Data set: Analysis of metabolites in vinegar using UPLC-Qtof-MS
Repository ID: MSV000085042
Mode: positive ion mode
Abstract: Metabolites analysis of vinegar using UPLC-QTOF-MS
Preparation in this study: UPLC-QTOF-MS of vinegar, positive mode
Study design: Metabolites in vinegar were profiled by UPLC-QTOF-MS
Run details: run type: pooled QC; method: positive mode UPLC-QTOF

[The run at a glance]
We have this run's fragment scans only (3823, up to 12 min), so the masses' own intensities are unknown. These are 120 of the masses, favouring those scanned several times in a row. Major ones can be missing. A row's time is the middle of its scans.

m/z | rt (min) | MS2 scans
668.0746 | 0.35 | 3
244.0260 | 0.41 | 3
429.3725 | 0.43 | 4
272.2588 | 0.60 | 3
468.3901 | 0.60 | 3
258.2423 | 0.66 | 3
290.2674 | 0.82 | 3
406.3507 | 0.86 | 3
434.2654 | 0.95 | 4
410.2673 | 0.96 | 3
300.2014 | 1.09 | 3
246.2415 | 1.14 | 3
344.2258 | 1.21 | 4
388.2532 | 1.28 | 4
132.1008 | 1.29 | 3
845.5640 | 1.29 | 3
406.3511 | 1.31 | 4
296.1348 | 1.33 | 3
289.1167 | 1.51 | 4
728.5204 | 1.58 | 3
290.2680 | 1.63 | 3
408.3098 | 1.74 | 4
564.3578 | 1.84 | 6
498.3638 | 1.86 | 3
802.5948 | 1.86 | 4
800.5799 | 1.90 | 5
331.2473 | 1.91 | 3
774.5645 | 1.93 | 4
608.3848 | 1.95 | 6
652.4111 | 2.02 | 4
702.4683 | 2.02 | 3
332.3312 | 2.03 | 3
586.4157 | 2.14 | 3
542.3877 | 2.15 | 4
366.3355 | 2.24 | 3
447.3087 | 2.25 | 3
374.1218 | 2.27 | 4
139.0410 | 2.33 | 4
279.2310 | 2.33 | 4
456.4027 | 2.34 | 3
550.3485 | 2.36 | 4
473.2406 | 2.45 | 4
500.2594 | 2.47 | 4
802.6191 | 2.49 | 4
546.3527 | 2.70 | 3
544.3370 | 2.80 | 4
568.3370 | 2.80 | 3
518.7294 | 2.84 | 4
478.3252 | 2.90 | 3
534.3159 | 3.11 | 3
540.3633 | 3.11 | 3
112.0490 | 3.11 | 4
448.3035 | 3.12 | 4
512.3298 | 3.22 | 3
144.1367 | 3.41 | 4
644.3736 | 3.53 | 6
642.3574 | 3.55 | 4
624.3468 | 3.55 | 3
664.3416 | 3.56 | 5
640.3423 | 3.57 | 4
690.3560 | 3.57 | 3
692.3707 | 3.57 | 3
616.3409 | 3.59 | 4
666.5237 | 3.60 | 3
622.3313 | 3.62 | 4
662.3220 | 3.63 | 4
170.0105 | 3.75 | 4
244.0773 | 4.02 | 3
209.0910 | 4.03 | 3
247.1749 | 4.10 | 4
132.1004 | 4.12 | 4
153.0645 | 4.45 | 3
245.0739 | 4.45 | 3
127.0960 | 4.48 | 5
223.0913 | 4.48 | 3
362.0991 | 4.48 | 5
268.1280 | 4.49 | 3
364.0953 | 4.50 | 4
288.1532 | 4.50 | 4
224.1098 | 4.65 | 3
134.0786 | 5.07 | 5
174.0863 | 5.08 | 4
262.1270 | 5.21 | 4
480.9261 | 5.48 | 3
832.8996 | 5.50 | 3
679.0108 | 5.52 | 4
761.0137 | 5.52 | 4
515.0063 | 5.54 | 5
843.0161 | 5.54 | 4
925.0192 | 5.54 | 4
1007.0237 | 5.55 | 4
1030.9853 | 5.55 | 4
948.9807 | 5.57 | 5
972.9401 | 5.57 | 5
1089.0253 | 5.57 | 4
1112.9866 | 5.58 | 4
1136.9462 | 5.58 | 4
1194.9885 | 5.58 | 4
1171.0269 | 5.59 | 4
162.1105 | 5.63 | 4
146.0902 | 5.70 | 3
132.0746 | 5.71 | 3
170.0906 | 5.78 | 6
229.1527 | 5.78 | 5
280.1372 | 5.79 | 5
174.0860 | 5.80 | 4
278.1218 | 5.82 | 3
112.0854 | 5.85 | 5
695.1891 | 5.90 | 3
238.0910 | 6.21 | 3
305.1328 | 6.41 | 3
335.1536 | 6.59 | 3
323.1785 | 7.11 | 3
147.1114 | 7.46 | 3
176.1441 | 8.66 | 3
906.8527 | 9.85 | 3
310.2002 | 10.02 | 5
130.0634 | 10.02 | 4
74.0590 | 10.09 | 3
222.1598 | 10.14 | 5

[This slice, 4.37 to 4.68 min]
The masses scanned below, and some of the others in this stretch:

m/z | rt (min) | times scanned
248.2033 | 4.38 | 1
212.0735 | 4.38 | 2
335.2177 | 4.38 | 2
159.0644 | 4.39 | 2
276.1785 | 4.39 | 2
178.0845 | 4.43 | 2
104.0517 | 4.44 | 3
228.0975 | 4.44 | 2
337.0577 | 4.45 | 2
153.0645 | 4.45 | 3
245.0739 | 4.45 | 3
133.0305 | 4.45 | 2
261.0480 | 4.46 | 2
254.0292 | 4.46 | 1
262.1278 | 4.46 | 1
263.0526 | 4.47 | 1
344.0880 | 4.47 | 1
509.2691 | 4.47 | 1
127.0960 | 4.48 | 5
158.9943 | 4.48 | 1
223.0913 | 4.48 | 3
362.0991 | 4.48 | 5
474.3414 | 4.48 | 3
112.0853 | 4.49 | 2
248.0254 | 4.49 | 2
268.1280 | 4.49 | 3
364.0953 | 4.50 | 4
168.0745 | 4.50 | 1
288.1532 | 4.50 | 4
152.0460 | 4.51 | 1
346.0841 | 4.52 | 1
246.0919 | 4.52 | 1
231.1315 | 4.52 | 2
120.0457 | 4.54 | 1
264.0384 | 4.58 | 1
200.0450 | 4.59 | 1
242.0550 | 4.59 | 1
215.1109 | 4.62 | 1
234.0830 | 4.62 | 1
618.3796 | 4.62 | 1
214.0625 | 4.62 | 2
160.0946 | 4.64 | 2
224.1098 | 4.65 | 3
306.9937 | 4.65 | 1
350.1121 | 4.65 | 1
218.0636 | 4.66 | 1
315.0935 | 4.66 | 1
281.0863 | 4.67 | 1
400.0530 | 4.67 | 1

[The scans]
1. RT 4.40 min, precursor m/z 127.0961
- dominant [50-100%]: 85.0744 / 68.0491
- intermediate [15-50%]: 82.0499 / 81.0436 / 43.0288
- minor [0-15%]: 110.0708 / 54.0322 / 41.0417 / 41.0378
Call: C5H11N4+; most likely C5H10N4 as [M+H]+. No structure assigned. Estimated probability 0.96. Likely class: Organonitrogen compounds.
Assigned peaks:
- 41.0378: C3H5+
- 54.0322: C3H4N+
- 68.0491: C4H6N+
- 81.0436: C4H5N2+
- 85.0744: C4H9N2+
- 110.0708: C5H8N3+
Structure candidates for C5H10N4 [M+H]+, most likely first:
- 0.31 2-(3-cyanopropyl)guanidine, N#CCCCN=C(N)N
- 0.03 CC1CC=NN1C(=N)N (in silico)
- 0.66 other

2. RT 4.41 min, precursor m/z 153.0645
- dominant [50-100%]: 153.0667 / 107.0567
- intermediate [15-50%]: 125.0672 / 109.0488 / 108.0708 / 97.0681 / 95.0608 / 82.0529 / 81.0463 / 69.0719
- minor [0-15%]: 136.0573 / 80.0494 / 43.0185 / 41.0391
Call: Composition C7H9N2O2+; not identified further. A better scan would help confirm this.

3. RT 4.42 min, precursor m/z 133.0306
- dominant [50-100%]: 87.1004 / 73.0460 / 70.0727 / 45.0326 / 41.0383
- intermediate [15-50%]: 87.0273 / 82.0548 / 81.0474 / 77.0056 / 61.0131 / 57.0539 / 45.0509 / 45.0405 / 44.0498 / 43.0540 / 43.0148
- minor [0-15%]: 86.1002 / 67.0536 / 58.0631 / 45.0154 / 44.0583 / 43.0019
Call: Composition C5H9O2S+; not identified further. Another ion of the same compound would help confirm this. Some main peaks are unassigned, so the spectrum may be mixed.

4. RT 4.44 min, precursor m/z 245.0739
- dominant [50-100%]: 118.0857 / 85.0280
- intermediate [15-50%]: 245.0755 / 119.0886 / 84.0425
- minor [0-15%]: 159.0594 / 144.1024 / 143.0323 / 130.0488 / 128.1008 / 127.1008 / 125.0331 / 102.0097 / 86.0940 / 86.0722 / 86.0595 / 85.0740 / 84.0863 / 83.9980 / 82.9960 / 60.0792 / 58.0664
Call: C7H14N2NaO6+; most likely C7H14N2O6 as [M+Na]+. No structure assigned. Estimated probability 0.93. Likely class: Organooxygen compounds. Another ion of the same compound would help confirm this.
Assigned peaks:
- 58.0664: C3H8N+
- 60.0792: C3H10N+
- 85.0280: C4H5O2+
- 118.0857: C5H12NO2+
- 130.0488: C5H8NO3+
- 245.0755: C7H14N2NaO6+ precursor

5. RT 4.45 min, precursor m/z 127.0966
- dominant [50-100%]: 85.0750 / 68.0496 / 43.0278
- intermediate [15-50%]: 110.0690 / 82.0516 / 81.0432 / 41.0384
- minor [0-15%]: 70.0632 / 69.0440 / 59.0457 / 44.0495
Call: C5H11N4+; most likely C5H10N4 as [M+H]+. No structure assigned. Estimated probability 0.96. Likely class: Organonitrogen compounds.
Assigned peaks:
- 41.0384: C3H5+
- 68.0496: C4H6N+
- 69.0440: C3H5N2+
- 70.0632: C4H8N+
- 81.0432: C4H5N2+
- 85.0750: C4H9N2+
- 110.0690: C5H8N3+
Structure candidates for C5H10N4 [M+H]+, most likely first:
- 0.31 2-(3-cyanopropyl)guanidine, N#CCCCN=C(N)N
- 0.03 CC1CC=NN1C(=N)N (in silico)
- 0.66 other

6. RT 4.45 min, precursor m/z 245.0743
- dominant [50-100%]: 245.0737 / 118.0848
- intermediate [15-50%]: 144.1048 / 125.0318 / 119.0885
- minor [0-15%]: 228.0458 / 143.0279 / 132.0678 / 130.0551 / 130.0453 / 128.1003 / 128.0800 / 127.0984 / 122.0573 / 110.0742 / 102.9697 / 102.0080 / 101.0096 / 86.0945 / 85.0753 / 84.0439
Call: C7H14N2NaO6+; most likely C7H14N2O6 as [M+Na]+. No structure assigned. Estimated probability 0.92. Likely class: Organooxygen compounds. Another ion of the same compound would help confirm this.
Assigned peaks:
- 84.0439: C4H6NO+
- 85.0753: C4H9N2+
- 86.0945: C5H12N+
- 118.0848: C5H12NO2+
- 125.0318: C3H6N2NaO2+
- 130.0453: C3H9NNaO3+
- 228.0458: C7H11NNaO6+
- 245.0737: C7H14N2NaO6+ precursor

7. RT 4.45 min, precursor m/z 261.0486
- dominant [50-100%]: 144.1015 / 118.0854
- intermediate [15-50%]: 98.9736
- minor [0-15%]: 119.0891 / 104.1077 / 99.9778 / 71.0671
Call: Elutes with scan 4, and together they fit one molecule, C7H14N2O6, as [M+Na]+ there and [M+K]+ here. From this scan alone: Unknown.

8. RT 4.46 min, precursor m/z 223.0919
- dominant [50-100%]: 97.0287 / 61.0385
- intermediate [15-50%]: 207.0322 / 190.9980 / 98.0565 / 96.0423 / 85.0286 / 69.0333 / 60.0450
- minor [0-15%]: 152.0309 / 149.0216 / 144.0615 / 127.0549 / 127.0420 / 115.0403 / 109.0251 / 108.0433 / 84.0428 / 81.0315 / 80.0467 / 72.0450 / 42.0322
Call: Comes out with scan 4, and the two masses fit one molecule, C7H14N2O6, as [M+Na]+ there and [M+H]+ here. So this ion is probably C7H15N2O6+.
Assigned peaks:
- 42.0322: C2H4N+
- 60.0450: C2H6NO+
- 69.0333: C4H5O+
- 72.0450: C3H6NO+
- 81.0315: C5H5O+
- 84.0428: C4H6NO+
- 85.0286: C4H5O2+
- 96.0423: C5H6NO+
- 97.0287: C5H5O2+
- 108.0433: C6H6NO+
Structure candidates for C7H14N2O6 [M+H]+, most likely first:
- 0.44 NC(=O)NC1OC(CO)C(O)C(O)C1O
- 0.56 other

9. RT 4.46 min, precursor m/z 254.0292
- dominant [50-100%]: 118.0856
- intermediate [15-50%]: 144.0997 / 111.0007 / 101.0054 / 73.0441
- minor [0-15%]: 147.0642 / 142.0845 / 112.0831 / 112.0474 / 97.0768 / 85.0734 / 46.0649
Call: Low-mass fragments fit 46.0649 C2H8N+. Ranked ion formulas (unconfirmed): C11H12NO2S2+ 0.24.

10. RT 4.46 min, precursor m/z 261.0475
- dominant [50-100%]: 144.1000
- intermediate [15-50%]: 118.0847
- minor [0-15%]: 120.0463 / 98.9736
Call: Elutes with scan 4, and the two masses fit one molecule, C7H14N2O6, as [M+Na]+ there and [M+K]+ here. The ion is then C7H14KN2O6+.

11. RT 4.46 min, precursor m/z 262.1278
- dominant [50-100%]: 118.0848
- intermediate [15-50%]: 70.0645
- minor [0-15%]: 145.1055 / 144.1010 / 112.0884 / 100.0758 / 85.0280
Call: Ion formula probably C11H20NO6+. Estimated probability 0.77.
Assigned peaks:
- 70.0645: C4H8N+
- 100.0758: C5H10NO+
- 118.0848: C5H12NO2+
- 144.1010: C7H14NO2+

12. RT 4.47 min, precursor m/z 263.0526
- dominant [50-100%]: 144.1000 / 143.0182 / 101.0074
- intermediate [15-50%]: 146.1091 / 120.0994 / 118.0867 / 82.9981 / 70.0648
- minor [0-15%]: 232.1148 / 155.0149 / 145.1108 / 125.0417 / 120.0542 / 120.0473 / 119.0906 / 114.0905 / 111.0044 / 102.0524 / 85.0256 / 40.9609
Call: Low-mass fragments fit 118.0867 C5H12NO2+, 102.0524 C4H8NO2+, 70.0648 C4H8N+. Possible markers: 70.0648 (proline immonium).

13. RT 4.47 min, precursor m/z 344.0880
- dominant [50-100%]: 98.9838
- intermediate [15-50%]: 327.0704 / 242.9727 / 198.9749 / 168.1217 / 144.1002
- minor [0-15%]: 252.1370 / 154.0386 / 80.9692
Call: Composition C15H19ClNO6+; not identified further. Another ion of the same compound would help confirm this. Some main peaks are unassigned, so the spectrum may be mixed.

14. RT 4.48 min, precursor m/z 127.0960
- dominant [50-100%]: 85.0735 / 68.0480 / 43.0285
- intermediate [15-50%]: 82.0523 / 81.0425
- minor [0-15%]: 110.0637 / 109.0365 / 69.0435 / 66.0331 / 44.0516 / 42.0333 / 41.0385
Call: C5H11N4+; most likely C5H10N4 as [M+H]+. No structure assigned. Estimated probability 0.95. Likely class: Organonitrogen compounds.
Assigned peaks:
- 41.0385: C3H5+
- 42.0333: C2H4N+
- 66.0331: C4H4N+
- 68.0480: C4H6N+
- 69.0435: C3H5N2+
- 81.0425: C4H5N2+
Structure candidates for C5H10N4 [M+H]+, most likely first:
- 0.30 2-(3-cyanopropyl)guanidine, N#CCCCN=C(N)N
- 0.03 CC1CC=NN1C(=N)N (in silico)
- 0.67 other

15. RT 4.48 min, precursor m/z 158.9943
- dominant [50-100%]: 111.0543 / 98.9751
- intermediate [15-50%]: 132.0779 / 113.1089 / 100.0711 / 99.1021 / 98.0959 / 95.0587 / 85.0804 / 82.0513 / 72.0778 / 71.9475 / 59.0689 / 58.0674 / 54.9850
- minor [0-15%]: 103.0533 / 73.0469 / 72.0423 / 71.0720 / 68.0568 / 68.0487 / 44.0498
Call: No annotation.

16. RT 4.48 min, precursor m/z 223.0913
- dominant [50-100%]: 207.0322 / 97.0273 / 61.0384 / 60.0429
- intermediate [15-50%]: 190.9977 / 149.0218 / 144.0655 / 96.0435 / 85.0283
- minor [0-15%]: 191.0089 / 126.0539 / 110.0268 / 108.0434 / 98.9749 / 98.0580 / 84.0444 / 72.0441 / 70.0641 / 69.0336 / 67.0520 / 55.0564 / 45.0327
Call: Elutes with scan 4, and the two masses fit one molecule, C7H14N2O6, as [M+Na]+ there and [M+H]+ here. That would make the ion C7H15N2O6+.
Assigned peaks:
- 45.0327: C2H5O+
- 60.0429: C2H6NO+
- 67.0520: C5H7+
- 69.0336: C4H5O+
- 70.0641: C4H8N+
- 72.0441: C3H6NO+
- 84.0444: C4H6NO+
- 85.0283: C4H5O2+
- 96.0435: C5H6NO+
- 97.0273: C5H5O2+
- 98.0580: C5H8NO+
- 108.0434: C6H6NO+
- 126.0539: C6H8NO2+
- 144.0655: C6H10NO3+
Structure candidates for C7H14N2O6 [M+H]+, most likely first:
- 0.44 NC(=O)NC1OC(CO)C(O)C(O)C1O
- 0.56 other

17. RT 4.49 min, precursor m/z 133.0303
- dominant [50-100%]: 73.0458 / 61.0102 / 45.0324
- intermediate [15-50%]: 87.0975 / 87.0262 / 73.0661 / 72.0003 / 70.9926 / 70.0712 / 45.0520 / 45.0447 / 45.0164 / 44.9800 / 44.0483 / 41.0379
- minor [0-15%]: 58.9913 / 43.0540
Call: Composition C5H9O2S+; not identified further. Another ion of the same compound would help confirm this. Estimated probability 0.94.
Assigned peaks:
- 41.0379: C3H5+
- 43.0540: C3H7+
- 44.9800: CHS+
- 45.0324: C2H5O+
- 61.0102: C2H5S+
- 70.9926: C3H3S+
- 73.0661: C4H9O+
- 87.0262: C4H7S+

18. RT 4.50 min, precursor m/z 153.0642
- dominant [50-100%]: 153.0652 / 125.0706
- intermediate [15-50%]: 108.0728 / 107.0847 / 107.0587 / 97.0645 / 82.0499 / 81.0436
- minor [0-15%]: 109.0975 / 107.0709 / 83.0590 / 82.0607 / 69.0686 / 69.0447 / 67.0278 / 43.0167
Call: C7H9N2O2+; most likely C7H8N2O2 as [M+H]+. No structure assigned. A better scan would help confirm this. Estimated probability 0.89.
Assigned peaks:
- 43.0167: C2H3O+
- 67.0278: C3H3N2+
- 69.0447: C3H5N2+
- 69.0686: C5H9+
- 81.0436: C4H5N2+
- 83.0590: C4H7N2+
- 97.0645: C6H9O+
- 107.0587: C6H7N2+
- 125.0706: C6H9N2O+
- 153.0652: C7H9N2O2+ precursor

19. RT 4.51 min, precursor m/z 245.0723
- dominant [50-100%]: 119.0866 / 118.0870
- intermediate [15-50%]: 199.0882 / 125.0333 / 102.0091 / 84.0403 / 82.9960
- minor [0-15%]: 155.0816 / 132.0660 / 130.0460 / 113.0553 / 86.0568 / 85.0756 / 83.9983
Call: Low-mass fragments fit 118.0870 C5H12NO2+, 85.0756 C4H9N2+.

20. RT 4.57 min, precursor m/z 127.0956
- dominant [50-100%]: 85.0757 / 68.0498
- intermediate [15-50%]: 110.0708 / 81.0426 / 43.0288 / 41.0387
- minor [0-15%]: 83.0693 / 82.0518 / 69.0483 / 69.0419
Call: Composition C5H11N4+; not identified further. Estimated probability 1.00. Likely class: Organonitrogen compounds.
Assigned peaks:
- 41.0387: C3H5+
- 68.0498: C4H6N+
- 81.0426: C4H5N2+
- 85.0757: C4H9N2+
- 110.0708: C5H8N3+

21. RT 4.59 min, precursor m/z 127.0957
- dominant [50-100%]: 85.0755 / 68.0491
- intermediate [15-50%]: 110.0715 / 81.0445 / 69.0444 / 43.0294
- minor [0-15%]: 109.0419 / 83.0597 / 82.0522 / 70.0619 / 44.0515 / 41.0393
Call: Composition C5H11N4+; not identified further. Estimated probability 1.00.
Assigned peaks:
- 41.0393: C3H5+
- 68.0491: C4H6N+
- 69.0444: C3H5N2+
- 81.0445: C4H5N2+
- 83.0597: C4H7N2+
- 85.0755: C4H9N2+
- 110.0715: C5H8N3+

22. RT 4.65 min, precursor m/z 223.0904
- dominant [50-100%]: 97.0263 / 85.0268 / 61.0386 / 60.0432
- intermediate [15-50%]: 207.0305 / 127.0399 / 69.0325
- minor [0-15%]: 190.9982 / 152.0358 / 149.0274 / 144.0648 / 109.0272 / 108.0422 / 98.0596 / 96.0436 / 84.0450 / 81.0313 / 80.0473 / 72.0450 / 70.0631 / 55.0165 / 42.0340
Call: This mass peaks at the same time as that of scan 4, and together they fit one molecule, C7H14N2O6, as [M+Na]+ there and [M+H]+ here. The ion is then C7H15N2O6+.
Assigned peaks:
- 42.0340: C2H4N+
- 55.0165: C3H3O+
- 60.0432: C2H6NO+
- 69.0325: C4H5O+
- 70.0631: C4H8N+
- 72.0450: C3H6NO+
- 80.0473: C5H6N+
- 81.0313: C5H5O+
- 84.0450: C4H6NO+
- 85.0268: C4H5O2+
- 96.0436: C5H6NO+
- 97.0263: C5H5O2+
- 98.0596: C5H8NO+
- 108.0422: C6H6NO+
- 109.0272: C6H5O2+
- 127.0399: C6H7O3+
- 144.0648: C6H10NO3+
Structure candidates for C7H14N2O6 [M+H]+, most likely first:
- 0.44 NC(=O)NC1OC(CO)C(O)C(O)C1O
- 0.56 other

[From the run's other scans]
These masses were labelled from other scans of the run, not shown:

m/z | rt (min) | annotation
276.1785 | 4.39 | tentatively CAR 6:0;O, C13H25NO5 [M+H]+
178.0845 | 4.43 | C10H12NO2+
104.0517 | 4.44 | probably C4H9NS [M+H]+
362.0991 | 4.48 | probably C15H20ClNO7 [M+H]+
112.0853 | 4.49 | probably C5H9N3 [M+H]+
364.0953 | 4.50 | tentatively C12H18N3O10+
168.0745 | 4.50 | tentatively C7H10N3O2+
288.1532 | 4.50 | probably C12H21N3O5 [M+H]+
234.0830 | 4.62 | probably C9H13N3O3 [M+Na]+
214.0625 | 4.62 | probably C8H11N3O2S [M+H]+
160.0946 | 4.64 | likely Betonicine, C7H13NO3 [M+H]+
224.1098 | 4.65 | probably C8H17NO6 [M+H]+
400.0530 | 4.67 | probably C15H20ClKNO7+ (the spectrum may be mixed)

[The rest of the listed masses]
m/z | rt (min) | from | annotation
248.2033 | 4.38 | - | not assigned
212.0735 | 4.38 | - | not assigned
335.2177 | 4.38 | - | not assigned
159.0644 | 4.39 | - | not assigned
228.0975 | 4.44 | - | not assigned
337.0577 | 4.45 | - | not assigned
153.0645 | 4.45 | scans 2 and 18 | probably C7H8N2O2 [M+H]+
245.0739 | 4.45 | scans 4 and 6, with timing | probably [M+Na]+ of the molecule that gives 223.0913 (C7H14N2O6)
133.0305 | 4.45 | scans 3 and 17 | probably C5H9O2S+ (the spectrum may be mixed)
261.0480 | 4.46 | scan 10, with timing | probably [M+K]+ of the molecule that gives 223.0913 (C7H14N2O6)
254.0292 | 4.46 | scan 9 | not assigned
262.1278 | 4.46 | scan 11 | tentatively C11H20NO6+
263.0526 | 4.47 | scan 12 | not assigned
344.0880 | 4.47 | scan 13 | probably C15H19ClNO6+ (the spectrum may be mixed)
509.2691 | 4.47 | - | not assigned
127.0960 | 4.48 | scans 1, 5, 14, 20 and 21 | probably C5H10N4 [M+H]+
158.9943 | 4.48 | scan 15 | not assigned
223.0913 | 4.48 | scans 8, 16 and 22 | probably C7H14N2O6 [M+H]+
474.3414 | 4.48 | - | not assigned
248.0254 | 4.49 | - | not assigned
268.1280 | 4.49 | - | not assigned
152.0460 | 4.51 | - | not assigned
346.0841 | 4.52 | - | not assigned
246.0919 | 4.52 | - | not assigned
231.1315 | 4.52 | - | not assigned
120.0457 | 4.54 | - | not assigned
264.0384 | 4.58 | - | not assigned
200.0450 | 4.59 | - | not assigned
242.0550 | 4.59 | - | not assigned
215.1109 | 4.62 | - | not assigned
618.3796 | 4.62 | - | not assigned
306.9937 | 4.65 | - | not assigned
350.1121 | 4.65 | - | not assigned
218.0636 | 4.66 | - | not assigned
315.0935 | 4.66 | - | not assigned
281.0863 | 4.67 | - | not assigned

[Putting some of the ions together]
- At 4.48 min, 3 masses probably come from one molecule, C7H14N2O6: 223.0913 [M+H]+, 245.0739 [M+Na]+ and 261.0480 [M+K]+.